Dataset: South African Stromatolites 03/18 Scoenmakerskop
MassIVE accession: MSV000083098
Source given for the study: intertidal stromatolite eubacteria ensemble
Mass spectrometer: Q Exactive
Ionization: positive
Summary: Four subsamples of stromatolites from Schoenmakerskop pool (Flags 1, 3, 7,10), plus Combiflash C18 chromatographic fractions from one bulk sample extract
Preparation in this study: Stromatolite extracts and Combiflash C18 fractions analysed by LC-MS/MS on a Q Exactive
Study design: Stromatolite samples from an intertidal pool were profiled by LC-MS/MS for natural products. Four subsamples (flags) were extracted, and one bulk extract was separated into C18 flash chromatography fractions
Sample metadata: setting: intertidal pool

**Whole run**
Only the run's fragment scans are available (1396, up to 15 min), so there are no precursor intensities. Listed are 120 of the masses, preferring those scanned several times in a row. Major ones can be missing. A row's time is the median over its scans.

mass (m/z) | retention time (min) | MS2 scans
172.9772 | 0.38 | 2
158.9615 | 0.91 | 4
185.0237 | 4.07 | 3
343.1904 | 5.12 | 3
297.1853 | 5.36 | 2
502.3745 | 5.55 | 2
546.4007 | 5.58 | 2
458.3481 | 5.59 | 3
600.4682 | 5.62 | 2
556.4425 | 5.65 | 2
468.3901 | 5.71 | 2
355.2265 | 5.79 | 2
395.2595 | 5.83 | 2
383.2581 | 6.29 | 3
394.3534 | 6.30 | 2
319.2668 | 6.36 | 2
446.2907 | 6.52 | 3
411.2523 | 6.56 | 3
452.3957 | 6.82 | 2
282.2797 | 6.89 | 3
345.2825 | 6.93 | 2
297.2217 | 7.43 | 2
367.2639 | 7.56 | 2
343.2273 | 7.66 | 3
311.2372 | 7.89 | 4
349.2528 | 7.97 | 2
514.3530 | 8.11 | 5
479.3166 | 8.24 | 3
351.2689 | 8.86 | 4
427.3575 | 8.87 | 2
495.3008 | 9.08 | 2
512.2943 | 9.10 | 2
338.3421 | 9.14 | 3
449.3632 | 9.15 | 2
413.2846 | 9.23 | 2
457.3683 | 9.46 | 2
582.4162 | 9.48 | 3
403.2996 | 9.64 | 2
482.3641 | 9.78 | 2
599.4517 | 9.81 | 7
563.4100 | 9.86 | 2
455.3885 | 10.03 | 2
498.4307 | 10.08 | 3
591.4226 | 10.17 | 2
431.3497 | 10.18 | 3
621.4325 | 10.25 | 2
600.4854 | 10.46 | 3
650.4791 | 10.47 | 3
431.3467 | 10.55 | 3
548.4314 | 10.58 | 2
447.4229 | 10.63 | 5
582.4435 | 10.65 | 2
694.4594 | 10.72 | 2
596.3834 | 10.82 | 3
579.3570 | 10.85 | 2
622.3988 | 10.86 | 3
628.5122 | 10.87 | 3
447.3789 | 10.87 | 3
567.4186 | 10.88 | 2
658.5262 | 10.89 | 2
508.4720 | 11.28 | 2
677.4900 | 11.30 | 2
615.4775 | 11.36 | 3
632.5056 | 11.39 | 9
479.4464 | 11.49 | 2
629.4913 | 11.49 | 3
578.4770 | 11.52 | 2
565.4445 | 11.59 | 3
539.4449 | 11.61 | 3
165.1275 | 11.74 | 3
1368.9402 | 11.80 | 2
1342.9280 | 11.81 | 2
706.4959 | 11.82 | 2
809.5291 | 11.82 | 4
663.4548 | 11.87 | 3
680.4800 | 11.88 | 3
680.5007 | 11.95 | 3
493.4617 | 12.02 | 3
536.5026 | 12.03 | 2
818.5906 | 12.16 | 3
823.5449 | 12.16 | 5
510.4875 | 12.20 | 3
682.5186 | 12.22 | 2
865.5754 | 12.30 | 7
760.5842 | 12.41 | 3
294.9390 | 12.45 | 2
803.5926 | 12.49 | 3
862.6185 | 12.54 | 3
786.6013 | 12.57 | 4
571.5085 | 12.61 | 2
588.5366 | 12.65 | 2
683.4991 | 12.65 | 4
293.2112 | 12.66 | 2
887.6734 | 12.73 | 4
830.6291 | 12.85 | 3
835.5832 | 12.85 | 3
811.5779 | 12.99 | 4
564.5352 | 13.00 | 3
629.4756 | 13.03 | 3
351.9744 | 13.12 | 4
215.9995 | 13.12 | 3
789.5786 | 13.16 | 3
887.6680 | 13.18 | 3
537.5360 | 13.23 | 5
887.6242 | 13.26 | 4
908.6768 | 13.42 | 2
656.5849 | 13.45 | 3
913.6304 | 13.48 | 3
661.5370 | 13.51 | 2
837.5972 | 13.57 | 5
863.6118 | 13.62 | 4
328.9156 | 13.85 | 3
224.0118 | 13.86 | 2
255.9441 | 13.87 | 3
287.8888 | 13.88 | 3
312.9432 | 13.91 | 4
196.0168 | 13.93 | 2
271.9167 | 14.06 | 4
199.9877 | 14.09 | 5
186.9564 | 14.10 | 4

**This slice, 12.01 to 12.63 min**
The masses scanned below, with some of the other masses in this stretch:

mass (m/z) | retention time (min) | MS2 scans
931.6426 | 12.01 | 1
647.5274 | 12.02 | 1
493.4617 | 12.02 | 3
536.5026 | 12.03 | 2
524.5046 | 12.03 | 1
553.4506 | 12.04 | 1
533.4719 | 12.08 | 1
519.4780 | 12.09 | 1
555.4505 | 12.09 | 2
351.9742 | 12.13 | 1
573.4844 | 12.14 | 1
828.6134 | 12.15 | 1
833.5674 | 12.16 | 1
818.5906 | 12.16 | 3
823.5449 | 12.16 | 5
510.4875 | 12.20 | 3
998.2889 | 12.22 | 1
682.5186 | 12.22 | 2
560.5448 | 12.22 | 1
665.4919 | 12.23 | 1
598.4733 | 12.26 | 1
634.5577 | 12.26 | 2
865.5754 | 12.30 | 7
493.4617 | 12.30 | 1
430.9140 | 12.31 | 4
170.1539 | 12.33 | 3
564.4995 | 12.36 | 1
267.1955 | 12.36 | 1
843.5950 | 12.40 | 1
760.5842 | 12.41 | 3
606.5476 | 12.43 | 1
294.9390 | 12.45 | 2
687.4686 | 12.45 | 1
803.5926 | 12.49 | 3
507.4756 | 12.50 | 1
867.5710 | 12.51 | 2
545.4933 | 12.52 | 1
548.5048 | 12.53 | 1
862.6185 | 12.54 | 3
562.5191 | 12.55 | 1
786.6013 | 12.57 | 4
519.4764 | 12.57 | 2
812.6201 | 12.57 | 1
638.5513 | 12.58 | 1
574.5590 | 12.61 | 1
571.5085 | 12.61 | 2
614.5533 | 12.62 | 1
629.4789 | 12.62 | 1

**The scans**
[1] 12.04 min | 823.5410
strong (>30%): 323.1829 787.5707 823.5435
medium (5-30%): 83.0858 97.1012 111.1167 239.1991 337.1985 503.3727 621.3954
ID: Fragments with one fitting formula: 111.1167 C8H15+, 97.1012 C7H13+, 83.0858 C6H11+.

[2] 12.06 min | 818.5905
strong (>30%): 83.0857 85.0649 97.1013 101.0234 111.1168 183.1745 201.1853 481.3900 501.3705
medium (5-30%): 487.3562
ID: Fragments with one fitting formula: 111.1168 C8H15+, 101.0234 C4H5O3+, 97.1013 C7H13+, 85.0649 C5H9O+, 83.0857 C6H11+.

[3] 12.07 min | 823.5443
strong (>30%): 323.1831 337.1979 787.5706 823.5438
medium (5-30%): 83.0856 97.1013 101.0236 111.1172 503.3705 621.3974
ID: Fragments with one fitting formula: 111.1172 C8H15+, 101.0236 C4H5O3+, 97.1013 C7H13+, 83.0856 C6H11+.

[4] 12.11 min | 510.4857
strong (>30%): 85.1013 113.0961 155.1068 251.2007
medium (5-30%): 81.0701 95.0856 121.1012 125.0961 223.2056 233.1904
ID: Fragments with one fitting formula: 155.1068 C9H15O2+, 125.0961 C8H13O+, 113.0961 C7H13O+, 95.0856 C7H11+, 85.1013 C6H13+, 81.0701 C6H9+.

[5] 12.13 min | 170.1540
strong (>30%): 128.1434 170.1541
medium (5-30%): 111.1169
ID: Ion C10H20NO+, likely [M+H]+ of C10H19NO; structure open. Confidence 0.92.
Peak formulas, by exact mass: 170.1541 C10H20NO+ (precursor) | 128.1434 C8H18N+ loss of C2H2O | 111.1169 C8H15+ loss of C2H5NO

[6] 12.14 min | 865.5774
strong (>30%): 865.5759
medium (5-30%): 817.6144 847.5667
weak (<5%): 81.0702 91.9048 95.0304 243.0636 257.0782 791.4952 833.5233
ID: Neutral losses: H2O to 847.5667. Fragments with one fitting formula: 81.0702 C6H9+.

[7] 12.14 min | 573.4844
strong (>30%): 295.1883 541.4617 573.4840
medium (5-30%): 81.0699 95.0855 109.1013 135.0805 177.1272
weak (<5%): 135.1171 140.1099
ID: Fragments with one fitting formula: 135.1171 C10H15+, 135.0805 C9H11O+, 109.1013 C8H13+, 95.0855 C7H11+, 81.0699 C6H9+.

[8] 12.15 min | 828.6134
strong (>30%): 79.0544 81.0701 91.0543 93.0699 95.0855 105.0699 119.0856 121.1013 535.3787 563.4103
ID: Level 3: TG 50:12 | C53H78O6 | [M+NH4]+. Only the total of carbons and double bonds is known.
Peak formulas, by exact mass: 563.4103 C37H55O4+ | 535.3787 C35H51O4+ | 119.0856 C9H11+ | 105.0699 C8H9+ | 95.0855 C7H11+ | 93.0699 C7H9+ | 91.0543 C7H7+ | 81.0701 C6H9+ | 79.0544 C6H7+

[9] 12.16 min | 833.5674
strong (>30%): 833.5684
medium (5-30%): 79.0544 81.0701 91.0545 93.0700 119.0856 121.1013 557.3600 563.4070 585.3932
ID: Elutes with scan 8, and together they fit one molecule, C53H78O6, as [M+NH4]+ there and [M+Na]+ here. Going by this scan only: Fragments with one fitting formula: 119.0856 C9H11+, 93.0700 C7H9+, 91.0545 C7H7+, 81.0701 C6H9+, 79.0544 C6H7+.

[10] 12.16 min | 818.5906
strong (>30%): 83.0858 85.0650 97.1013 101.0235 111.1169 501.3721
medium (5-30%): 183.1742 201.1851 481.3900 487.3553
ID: Fragments with one fitting formula: 111.1169 C8H15+, 101.0235 C4H5O3+, 97.1013 C7H13+, 85.0650 C5H9O+, 83.0858 C6H11+.

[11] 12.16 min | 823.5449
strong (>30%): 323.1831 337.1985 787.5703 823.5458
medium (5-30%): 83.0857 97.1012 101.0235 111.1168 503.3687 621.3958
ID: Neutral losses: HCl to 787.5703. Fragments with one fitting formula: 111.1168 C8H15+, 101.0235 C4H5O3+, 97.1012 C7H13+, 83.0857 C6H11+.

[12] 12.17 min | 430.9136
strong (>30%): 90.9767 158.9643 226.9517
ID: Likely salt cluster ion. Confidence 0.84.

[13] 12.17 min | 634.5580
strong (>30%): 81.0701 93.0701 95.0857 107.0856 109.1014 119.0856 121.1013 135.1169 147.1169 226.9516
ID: Fragments with one fitting formula: 147.1169 C11H15+, 135.1169 C10H15+, 119.0856 C9H11+, 109.1014 C8H13+, 107.0856 C8H11+, 95.0857 C7H11+, 93.0701 C7H9+, 81.0701 C6H9+. Ranked ion formulas (unconfirmed): C43H72NO2+ 0.31.

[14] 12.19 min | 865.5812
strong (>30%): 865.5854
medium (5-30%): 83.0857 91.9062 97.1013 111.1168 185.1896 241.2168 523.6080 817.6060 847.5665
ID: Ion formula probably C45H86O13P+. Confidence 0.67.
Peak formulas, by exact mass: 865.5854 C45H86O13P+ (precursor) | 847.5665 C45H84O12P+ loss of H2O | 241.2168 C15H29O2+ | 185.1896 C12H25O+ | 111.1168 C8H15+ | 97.1013 C7H13+ | 83.0857 C6H11+

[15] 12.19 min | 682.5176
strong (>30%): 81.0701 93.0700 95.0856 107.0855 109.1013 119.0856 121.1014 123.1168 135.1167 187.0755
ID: Ion C46H68NO3+, likely [M+NH4]+ of C46H64O3; structure open. Confidence 0.95. Likely class: Prenol lipids.
Peak formulas, by exact mass: 187.0755 C12H11O2+ | 135.1167 C10H15+ | 123.1168 C9H15+ | 119.0856 C9H11+ | 109.1013 C8H13+ | 107.0855 C8H11+ | 95.0856 C7H11+ | 93.0700 C7H9+ | 81.0701 C6H9+

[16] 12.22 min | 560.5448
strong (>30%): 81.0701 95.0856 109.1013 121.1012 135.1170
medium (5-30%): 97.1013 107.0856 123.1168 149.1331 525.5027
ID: Fragments with one fitting formula: 149.1331 C11H17+, 135.1170 C10H15+, 123.1168 C9H15+, 109.1013 C8H13+, 107.0856 C8H11+, 97.1013 C7H13+, 95.0856 C7H11+, 81.0701 C6H9+.

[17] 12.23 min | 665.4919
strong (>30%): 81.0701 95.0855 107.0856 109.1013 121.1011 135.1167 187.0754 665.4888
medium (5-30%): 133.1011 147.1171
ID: Appears at about the same time as scan 15, and the two masses fit one molecule, C46H64O3, as [M+NH4]+ there and [M+H]+ here. The ion is then C46H65O3+.
Peak formulas, by exact mass: 665.4888 C46H65O3+ (precursor) | 187.0754 C12H11O2+ | 147.1171 C11H15+ | 135.1167 C10H15+ | 133.1011 C10H13+ | 109.1013 C8H13+ | 107.0856 C8H11+ | 95.0855 C7H11+ | 81.0701 C6H9+

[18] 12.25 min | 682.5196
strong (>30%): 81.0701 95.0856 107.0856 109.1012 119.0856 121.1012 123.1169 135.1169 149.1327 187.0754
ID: Ion C46H68NO3+, likely [M+NH4]+ of C46H64O3; structure open. Confidence 0.96. Likely class: Prenol lipids.
Peak formulas, by exact mass: 187.0754 C12H11O2+ | 149.1327 C11H17+ | 135.1169 C10H15+ | 123.1169 C9H15+ | 119.0856 C9H11+ | 109.1012 C8H13+ | 107.0856 C8H11+ | 95.0856 C7H11+ | 81.0701 C6H9+

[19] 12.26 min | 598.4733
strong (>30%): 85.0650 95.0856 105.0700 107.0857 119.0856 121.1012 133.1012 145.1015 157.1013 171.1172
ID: Fragments with one fitting formula: 171.1172 C13H15+, 157.1013 C12H13+, 145.1015 C11H13+, 133.1012 C10H13+, 119.0856 C9H11+, 107.0857 C8H11+, 105.0700 C8H9+, 95.0856 C7H11+, 85.0650 C5H9O+.

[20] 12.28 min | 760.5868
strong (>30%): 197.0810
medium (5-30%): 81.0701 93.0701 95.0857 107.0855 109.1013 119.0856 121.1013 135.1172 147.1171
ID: Fragments with one fitting formula: 147.1171 C11H15+, 135.1172 C10H15+, 119.0856 C9H11+, 109.1013 C8H13+, 107.0855 C8H11+, 95.0857 C7H11+, 93.0701 C7H9+, 81.0701 C6H9+.

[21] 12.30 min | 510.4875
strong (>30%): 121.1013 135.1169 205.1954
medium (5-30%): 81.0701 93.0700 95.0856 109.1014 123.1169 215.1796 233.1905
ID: Level 4: C32H64NO3+.
Peak formulas, by exact mass: 233.1905 C16H25O+ | 215.1796 C16H23+ | 205.1954 C15H25+ | 135.1169 C10H15+ | 123.1169 C9H15+ | 109.1014 C8H13+ | 95.0856 C7H11+ | 93.0700 C7H9+ | 81.0701 C6H9+

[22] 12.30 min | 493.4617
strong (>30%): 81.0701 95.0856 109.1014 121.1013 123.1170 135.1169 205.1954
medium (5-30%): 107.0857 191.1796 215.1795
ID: Level 4: C32H61O3+.
Peak formulas, by exact mass: 215.1795 C16H23+ | 205.1954 C15H25+ | 191.1796 C14H23+ | 135.1169 C10H15+ | 123.1170 C9H15+ | 109.1014 C8H13+ | 107.0857 C8H11+ | 95.0856 C7H11+ | 81.0701 C6H9+

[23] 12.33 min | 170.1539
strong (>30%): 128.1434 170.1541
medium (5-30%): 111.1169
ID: Ion C10H20NO+, likely [M+H]+ of C10H19NO; structure open. Confidence 0.92.
Peak formulas, by exact mass: 170.1541 C10H20NO+ (precursor) | 128.1434 C8H18N+ loss of C2H2O | 111.1169 C8H15+ loss of C2H5NO

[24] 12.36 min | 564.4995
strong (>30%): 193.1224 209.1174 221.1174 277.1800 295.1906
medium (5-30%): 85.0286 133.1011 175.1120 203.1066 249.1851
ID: Ion C35H66NO4+, likely [M+NH4]+ of C35H62O4; structure open. Confidence 0.98.
Peak formulas, by exact mass: 295.1906 C17H27O4+ | 277.1800 C17H25O3+ | 249.1851 C16H25O2+ | 221.1174 C13H17O3+ | 209.1174 C12H17O3+ | 203.1066 C13H15O2+ | 193.1224 C12H17O2+ | 175.1120 C12H15O+ | 133.1011 C10H13+ | 85.0286 C4H5O2+

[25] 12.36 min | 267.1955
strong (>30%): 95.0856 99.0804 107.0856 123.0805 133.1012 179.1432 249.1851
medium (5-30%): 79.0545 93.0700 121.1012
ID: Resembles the [M+H]+ spectrum of FA 18:3;O (m/z 295.2268); the precursor differs by -C2H4. So [M+H]+ of C16H26O3. The formula is firmer than the structure.
Peak formulas, by exact mass: 249.1851 C16H25O2+ loss of H2O | 179.1432 C12H19O+ loss of C4H8O2 | 133.1012 C10H13+ | 123.0805 C8H11O+ | 107.0856 C8H11+ | 99.0804 C6H11O+ | 95.0856 C7H11+ | 93.0700 C7H9+ | 79.0545 C6H7+

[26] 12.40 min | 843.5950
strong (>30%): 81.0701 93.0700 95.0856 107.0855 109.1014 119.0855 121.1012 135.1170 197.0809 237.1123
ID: Fragments with one fitting formula: 135.1170 C10H15+, 119.0855 C9H11+, 109.1014 C8H13+, 107.0855 C8H11+, 95.0856 C7H11+, 93.0700 C7H9+, 81.0701 C6H9+. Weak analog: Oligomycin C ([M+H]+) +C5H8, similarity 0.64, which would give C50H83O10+.

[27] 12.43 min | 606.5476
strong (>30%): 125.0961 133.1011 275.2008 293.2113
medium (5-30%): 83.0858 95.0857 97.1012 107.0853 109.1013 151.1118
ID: Ranked ion formulas (unconfirmed): C38H72NO4+ 0.75. Top candidate: [M+NH4]+ of C38H68O4. If C38H72NO4+: peaks explained: 293.2113 C18H29O3+, 275.2008 C18H27O2+, 151.1118 C10H15O+, 133.1011 C10H13+, 125.0961 C8H13O+, 109.1013 C8H13+, 107.0853 C8H11+, 97.1012 C7H13+, 95.0857 C7H11+, 83.0858 C6H11+.

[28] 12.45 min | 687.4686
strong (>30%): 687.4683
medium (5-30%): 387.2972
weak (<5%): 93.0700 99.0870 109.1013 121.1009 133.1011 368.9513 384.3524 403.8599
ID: Fragments with one fitting formula: 133.1011 C10H13+, 109.1013 C8H13+, 93.0700 C7H9+.

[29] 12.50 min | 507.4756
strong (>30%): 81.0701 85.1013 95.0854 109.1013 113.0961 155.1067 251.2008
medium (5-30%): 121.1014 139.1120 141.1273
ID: Fragments with one fitting formula: 155.1067 C9H15O2+, 139.1120 C9H15O+, 113.0961 C7H13O+, 109.1013 C8H13+, 95.0854 C7H11+, 85.1013 C6H13+, 81.0701 C6H9+. Ranked ion formulas (unconfirmed): C33H63O3+ 0.49.

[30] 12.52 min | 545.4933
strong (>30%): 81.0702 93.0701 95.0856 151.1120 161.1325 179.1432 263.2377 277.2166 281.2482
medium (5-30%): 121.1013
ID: Ranked ion formulas (unconfirmed): C36H65O3+ 0.90. Top candidate: [M+H]+ of C36H64O3. If C36H65O3+: fragments: 281.2482 C18H33O2+, 277.2166 C18H29O2+, 263.2377 C18H31O+, 179.1432 C12H19O+, 161.1325 C12H17+, 151.1120 C10H15O+, 95.0856 C7H11+, 93.0701 C7H9+, 81.0702 C6H9+.

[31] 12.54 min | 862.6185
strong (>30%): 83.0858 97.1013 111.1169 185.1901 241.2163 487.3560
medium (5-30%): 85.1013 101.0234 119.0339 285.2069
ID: Fragments with one fitting formula: 111.1169 C8H15+, 101.0234 C4H5O3+, 97.1013 C7H13+, 85.1013 C6H13+, 83.0858 C6H11+.

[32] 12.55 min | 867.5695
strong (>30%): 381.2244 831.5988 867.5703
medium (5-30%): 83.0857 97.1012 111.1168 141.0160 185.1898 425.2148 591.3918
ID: Fragments with one fitting formula: 111.1168 C8H15+, 97.1012 C7H13+, 83.0857 C6H11+.

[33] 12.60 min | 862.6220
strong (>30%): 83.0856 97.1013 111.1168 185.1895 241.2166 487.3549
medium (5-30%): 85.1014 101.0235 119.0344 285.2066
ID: Fragments with one fitting formula: 111.1168 C8H15+, 101.0235 C4H5O3+, 97.1013 C7H13+, 85.1014 C6H13+, 83.0856 C6H11+.

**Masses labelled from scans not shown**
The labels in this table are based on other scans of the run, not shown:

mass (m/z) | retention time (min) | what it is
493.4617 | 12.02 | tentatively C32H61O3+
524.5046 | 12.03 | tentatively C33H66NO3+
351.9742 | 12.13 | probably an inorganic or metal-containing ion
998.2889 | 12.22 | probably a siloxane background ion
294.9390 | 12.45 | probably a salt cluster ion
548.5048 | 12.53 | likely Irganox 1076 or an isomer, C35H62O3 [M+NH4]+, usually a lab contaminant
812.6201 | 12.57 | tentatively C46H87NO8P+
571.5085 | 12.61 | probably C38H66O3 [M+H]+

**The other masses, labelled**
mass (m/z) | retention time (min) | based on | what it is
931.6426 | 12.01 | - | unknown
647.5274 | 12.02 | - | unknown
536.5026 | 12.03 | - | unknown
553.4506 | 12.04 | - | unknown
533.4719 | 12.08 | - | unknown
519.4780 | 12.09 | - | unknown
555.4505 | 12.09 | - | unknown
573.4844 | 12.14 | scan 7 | unknown
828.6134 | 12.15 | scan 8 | TG 50:12, C53H78O6 [M+NH4]+
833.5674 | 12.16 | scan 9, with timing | probably [M+Na]+ of the molecule that gives 828.6134 (TG 50:12)
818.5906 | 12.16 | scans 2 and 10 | unknown
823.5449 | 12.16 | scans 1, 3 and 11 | unknown
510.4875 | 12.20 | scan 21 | C32H64NO3+
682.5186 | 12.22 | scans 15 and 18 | probably C46H64O3 [M+NH4]+
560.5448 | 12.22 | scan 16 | unknown
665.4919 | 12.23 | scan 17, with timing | probably [M+H]+ of the molecule that gives 682.5186 (C46H64O3)
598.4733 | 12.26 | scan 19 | unknown
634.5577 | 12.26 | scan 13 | unknown
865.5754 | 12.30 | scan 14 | tentatively C45H86O13P+
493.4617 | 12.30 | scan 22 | C32H61O3+
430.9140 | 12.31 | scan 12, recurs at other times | probably a salt cluster ion (perhaps background, or a peak's tail)
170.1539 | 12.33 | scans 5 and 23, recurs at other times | probably C10H19NO [M+H]+ (perhaps background, or a peak's tail)
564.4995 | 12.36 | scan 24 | probably C35H62O4 [M+NH4]+
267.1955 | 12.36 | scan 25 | probably C16H26O3 [M+H]+
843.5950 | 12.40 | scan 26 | unknown
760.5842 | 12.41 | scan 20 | unknown
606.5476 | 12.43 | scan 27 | unknown
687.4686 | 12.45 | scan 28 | unknown
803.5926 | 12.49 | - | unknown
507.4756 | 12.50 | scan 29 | unknown
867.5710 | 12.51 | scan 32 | unknown
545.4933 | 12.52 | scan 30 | unknown
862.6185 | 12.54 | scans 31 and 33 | unknown
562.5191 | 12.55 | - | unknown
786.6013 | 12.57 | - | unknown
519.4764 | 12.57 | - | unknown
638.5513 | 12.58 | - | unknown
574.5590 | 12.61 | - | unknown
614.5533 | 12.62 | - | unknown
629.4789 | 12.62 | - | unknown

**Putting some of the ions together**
- At 12.15 min, 2 masses probably come from one molecule, TG 50:12 (C53H78O6): 828.6134 [M+NH4]+ and 833.5674 [M+Na]+.
- At 12.22 min, 2 masses probably come from one molecule, C46H64O3: 682.5186 [M+NH4]+ and 665.4919 [M+H]+.